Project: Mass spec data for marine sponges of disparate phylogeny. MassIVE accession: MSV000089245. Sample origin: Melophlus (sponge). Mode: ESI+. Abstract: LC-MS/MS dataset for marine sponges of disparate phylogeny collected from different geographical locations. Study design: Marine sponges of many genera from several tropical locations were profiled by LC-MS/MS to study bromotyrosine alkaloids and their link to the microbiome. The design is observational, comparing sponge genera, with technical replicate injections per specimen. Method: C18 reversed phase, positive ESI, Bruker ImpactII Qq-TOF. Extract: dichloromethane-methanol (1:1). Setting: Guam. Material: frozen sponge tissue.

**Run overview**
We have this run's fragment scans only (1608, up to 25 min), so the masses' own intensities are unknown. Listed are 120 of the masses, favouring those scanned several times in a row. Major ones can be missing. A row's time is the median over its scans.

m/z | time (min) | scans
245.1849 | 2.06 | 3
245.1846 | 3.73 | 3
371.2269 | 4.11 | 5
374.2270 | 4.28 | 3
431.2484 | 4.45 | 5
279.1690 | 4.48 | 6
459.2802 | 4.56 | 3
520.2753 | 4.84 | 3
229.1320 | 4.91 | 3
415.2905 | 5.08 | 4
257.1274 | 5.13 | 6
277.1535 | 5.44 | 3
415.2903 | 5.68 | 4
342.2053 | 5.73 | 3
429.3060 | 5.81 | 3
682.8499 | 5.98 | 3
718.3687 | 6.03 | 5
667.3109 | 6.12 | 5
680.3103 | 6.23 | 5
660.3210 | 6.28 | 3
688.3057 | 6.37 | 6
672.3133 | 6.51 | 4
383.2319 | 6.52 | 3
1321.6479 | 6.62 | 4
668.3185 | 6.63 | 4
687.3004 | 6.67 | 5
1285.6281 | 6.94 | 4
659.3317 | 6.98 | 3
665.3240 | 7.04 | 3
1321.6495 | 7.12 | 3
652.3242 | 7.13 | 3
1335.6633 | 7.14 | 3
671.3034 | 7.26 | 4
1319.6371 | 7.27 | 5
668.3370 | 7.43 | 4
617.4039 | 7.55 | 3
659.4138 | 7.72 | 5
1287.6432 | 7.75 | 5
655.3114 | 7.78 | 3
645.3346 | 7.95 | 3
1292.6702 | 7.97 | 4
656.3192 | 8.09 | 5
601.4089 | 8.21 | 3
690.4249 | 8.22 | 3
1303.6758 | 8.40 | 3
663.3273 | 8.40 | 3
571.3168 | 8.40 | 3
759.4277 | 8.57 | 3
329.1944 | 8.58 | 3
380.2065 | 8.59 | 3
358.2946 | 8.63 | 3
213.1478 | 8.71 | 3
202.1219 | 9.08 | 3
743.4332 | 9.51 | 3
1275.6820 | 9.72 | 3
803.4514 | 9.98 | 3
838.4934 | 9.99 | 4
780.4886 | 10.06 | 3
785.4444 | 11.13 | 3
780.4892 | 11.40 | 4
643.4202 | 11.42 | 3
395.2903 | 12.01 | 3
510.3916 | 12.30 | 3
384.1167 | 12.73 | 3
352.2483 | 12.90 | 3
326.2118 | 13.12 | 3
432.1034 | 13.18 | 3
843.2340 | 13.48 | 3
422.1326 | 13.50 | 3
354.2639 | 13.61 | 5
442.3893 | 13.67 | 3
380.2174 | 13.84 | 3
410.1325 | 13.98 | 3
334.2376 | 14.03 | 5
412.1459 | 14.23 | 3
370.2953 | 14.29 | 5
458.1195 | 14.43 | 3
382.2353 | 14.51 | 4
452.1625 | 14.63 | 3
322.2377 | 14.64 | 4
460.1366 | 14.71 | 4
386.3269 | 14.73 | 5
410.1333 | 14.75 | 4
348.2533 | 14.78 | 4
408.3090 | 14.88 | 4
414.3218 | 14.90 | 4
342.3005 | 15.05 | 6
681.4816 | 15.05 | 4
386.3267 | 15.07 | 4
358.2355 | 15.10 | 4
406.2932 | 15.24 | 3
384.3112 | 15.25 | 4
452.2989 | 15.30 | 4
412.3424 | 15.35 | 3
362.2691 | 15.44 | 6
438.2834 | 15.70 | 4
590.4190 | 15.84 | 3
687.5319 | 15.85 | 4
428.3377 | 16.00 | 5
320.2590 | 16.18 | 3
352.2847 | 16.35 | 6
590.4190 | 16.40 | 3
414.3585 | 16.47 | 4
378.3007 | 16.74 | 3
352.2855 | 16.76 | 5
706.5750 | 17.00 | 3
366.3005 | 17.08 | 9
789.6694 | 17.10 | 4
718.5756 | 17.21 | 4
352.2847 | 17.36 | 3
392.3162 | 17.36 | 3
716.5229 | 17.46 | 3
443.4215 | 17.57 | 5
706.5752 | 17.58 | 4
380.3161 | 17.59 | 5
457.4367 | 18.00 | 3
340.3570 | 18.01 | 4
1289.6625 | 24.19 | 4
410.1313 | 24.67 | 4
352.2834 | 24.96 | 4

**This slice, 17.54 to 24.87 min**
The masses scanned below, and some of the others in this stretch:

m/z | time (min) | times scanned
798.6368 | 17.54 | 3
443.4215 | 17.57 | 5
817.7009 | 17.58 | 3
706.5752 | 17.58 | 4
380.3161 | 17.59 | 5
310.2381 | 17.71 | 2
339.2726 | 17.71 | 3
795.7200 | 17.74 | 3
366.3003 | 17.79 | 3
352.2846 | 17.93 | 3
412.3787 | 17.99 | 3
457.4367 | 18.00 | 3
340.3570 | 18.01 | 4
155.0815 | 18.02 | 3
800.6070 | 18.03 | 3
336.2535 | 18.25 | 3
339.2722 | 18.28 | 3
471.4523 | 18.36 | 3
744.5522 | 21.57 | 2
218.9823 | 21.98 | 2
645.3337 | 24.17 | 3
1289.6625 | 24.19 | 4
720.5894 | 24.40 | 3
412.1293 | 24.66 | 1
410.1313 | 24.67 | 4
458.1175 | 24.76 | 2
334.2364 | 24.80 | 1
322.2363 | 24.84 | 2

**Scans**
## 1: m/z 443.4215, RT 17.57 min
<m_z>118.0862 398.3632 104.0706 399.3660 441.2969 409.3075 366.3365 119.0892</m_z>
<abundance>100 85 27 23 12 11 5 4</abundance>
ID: Ion formula probably C26H55N2O3+.
Fragment ions: 398.3632: C24H48NO3+; 366.3365: C23H44NO2+; 118.0862: C5H12NO2+; 104.0706: C4H10NO2+

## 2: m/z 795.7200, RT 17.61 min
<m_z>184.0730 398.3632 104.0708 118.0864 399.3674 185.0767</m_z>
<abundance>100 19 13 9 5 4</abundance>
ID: By mass alone: 118.0864 C5H12NO2+, 104.0708 C4H10NO2+.

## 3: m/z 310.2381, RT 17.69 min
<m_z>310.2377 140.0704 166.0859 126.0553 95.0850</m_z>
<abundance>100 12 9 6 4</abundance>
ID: [M+H]+ of C18H31NO3; a weak lead is CCCCCCCCCCCC(=O)c1c(O)c(C)n(C)c1O or something close to it.
Candidates for C18H31NO3 [M+H]+, with the chance of each: 0.42 CCCCCCCCCCCC(=O)c1c(O)c(C)n(C)c1O; 0.03 2-dodecanimidoyl-3,4-dihydroxycyclohex-2-en-1-one, CCCCCCCCCCCC(=N)C1=C(O)C(O)CCC1=O; 0.55 none of these
Fragment ions: 310.2377: C18H32NO3+ (precursor); 166.0859: C9H12NO2+; 140.0704: C7H10NO2+; 126.0553: C6H8NO2+; 95.0850: C7H11+

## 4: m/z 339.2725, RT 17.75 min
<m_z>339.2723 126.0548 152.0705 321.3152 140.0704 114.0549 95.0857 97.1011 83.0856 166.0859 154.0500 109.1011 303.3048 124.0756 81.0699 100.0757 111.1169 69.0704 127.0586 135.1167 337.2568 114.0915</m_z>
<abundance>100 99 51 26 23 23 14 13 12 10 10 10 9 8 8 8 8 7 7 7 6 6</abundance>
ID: Ion C20H36NO3+, likely [M+H]+ of C20H35NO3; structure open. What was isolated is the M+1 isotope of that ion.

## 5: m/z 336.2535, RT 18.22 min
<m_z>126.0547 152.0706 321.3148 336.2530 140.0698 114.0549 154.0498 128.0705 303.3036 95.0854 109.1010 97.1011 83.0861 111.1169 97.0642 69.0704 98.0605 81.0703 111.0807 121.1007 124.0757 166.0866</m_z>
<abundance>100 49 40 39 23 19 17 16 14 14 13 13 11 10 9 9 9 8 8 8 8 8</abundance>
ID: Ion C20H34NO3+, likely [M+H]+ of C20H33NO3; structure open.
Fragment ions: 336.2530: C20H34NO3+ (precursor); 166.0866: C9H12NO2+; 154.0498: C7H8NO3+; 152.0706: C8H10NO2+; 140.0698: C7H10NO2+; 128.0705: C6H10NO2+; 126.0547: C6H8NO2+; 124.0757: C7H10NO+; 121.1007: C9H13+; 114.0549: C5H8NO2+; 111.1169: C8H15+; 111.0807: C7H11O+; 109.1010: C8H13+; 98.0605: C5H8NO+; 97.1011: C7H13+; 97.0642: C6H9O+; 95.0854: C7H11+; 83.0861: C6H11+; 81.0703: C6H9+; 69.0704: C5H9+

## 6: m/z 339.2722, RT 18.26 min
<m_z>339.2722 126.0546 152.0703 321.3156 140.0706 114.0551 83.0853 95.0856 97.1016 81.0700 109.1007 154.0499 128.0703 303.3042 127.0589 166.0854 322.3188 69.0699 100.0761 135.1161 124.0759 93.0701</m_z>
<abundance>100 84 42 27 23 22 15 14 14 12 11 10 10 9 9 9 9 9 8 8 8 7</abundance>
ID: [M+H]+ of C20H35NO3; a weak lead is CCCCCCCCCCCCCC(=O)c1c(O)c(C)n(C)c1O or something close to it. What was isolated is the M+1 isotope of that ion.

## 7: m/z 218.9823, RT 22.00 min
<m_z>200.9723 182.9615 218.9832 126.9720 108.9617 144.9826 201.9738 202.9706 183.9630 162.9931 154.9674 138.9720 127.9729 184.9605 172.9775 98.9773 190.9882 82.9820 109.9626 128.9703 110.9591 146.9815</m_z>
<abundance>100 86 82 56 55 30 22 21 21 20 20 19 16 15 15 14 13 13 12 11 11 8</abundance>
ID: Ion formula probably C7H4N2NaO3S+. The call may need more than this one scan.
Fragment ions: 218.9832: C7H4N2NaO3S+ (precursor); 190.9882: C6H4N2NaO2S+; 162.9931: C5H4N2NaOS+; 126.9720: C4HNO2S+•; 98.9773: C3HNOS+•; 82.9820: C3HNS+•

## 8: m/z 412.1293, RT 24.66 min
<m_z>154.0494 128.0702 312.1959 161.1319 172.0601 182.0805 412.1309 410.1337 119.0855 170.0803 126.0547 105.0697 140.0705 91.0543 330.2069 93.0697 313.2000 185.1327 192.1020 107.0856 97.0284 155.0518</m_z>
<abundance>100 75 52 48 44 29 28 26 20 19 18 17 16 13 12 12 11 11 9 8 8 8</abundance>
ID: By mass alone: 161.1319 C12H17+, 119.0855 C9H11+, 107.0856 C8H11+, 105.0697 C8H9+, 93.0697 C7H9+, 91.0543 C7H7+.

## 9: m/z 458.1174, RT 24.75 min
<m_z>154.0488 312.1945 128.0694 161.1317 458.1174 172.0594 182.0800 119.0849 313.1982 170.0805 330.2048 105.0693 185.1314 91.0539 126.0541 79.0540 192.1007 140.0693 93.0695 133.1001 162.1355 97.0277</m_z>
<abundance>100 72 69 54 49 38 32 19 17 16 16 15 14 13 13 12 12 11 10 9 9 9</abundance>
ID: By mass alone: 161.1317 C12H17+, 119.0849 C9H11+, 105.0693 C8H9+, 93.0695 C7H9+, 91.0539 C7H7+, 79.0540 C6H7+.

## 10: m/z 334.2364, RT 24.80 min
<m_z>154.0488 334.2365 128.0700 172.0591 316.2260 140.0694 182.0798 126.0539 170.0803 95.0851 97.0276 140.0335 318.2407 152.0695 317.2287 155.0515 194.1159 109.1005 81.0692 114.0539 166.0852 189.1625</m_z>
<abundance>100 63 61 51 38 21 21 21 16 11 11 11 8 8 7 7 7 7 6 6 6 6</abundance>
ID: Ion C20H32NO3+, likely [M+H]+ of C20H31NO3; structure open.
Fragment ions: 334.2365: C20H32NO3+ (precursor); 316.2260: C20H30NO2+; 194.1159: C11H16NO2+; 189.1625: C14H21+; 182.0798: C9H12NO3+; 170.0803: C8H12NO3+; 166.0852: C9H12NO2+; 154.0488: C7H8NO3+; 152.0695: C8H10NO2+; 140.0694: C7H10NO2+; 140.0335: C6H6NO3+; 128.0700: C6H10NO2+; 126.0539: C6H8NO2+; 114.0539: C5H8NO2+; 109.1005: C8H13+; 97.0276: C5H5O2+; 95.0851: C7H11+; 81.0692: C6H9+

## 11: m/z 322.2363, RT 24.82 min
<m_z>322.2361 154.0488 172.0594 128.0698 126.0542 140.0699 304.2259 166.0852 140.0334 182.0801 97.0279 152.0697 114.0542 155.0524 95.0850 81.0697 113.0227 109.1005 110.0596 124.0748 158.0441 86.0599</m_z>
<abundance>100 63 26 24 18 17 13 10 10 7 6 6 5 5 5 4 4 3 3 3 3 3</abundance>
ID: Ion C19H32NO3+, likely [M+H]+ of C19H31NO3; structure open.
Fragment ions: 322.2361: C19H32NO3+ (precursor); 304.2259: C19H30NO2+; 182.0801: C9H12NO3+; 166.0852: C9H12NO2+; 154.0488: C7H8NO3+; 152.0697: C8H10NO2+; 140.0699: C7H10NO2+; 140.0334: C6H6NO3+; 128.0698: C6H10NO2+; 126.0542: C6H8NO2+; 124.0748: C7H10NO+; 114.0542: C5H8NO2+; 113.0227: C5H5O3+; 110.0596: C6H8NO+; 109.1005: C8H13+; 97.0279: C5H5O2+; 95.0850: C7H11+; 86.0599: C4H8NO+; 81.0697: C6H9+

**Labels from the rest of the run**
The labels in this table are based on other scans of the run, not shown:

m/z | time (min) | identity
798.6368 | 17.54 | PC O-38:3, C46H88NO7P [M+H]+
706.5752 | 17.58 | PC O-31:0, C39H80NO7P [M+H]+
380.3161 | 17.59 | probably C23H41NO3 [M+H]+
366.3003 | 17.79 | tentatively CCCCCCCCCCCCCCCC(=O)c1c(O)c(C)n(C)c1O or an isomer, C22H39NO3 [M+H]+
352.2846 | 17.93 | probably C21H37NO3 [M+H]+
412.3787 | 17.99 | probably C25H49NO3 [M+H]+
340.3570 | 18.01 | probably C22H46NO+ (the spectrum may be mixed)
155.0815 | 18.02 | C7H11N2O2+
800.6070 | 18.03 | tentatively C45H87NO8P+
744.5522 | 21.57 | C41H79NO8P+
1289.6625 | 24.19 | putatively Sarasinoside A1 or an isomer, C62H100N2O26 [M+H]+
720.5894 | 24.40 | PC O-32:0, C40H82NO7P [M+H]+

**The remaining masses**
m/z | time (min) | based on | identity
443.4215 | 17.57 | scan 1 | tentatively C26H55N2O3+
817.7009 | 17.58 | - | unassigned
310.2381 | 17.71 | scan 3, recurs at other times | tentatively CCCCCCCCCCCC(=O)c1c(O)c(C)n(C)c1O or an isomer, C18H31NO3 [M+H]+ (perhaps background, or a peak's tail)
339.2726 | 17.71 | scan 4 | perhaps an isotope peak of C20H36NO3+
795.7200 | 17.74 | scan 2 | unassigned
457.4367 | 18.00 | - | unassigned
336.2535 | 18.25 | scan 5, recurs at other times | probably C20H33NO3 [M+H]+ (perhaps background, or a peak's tail)
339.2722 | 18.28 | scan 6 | perhaps an isotope peak of C20H36NO3+
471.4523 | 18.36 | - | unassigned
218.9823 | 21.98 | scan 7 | tentatively C7H4N2NaO3S+
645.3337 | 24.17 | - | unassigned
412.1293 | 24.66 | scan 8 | unassigned
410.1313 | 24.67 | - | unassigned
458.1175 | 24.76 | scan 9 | unassigned
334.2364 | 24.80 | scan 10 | probably C20H31NO3 [M+H]+
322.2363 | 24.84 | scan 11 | probably C19H31NO3 [M+H]+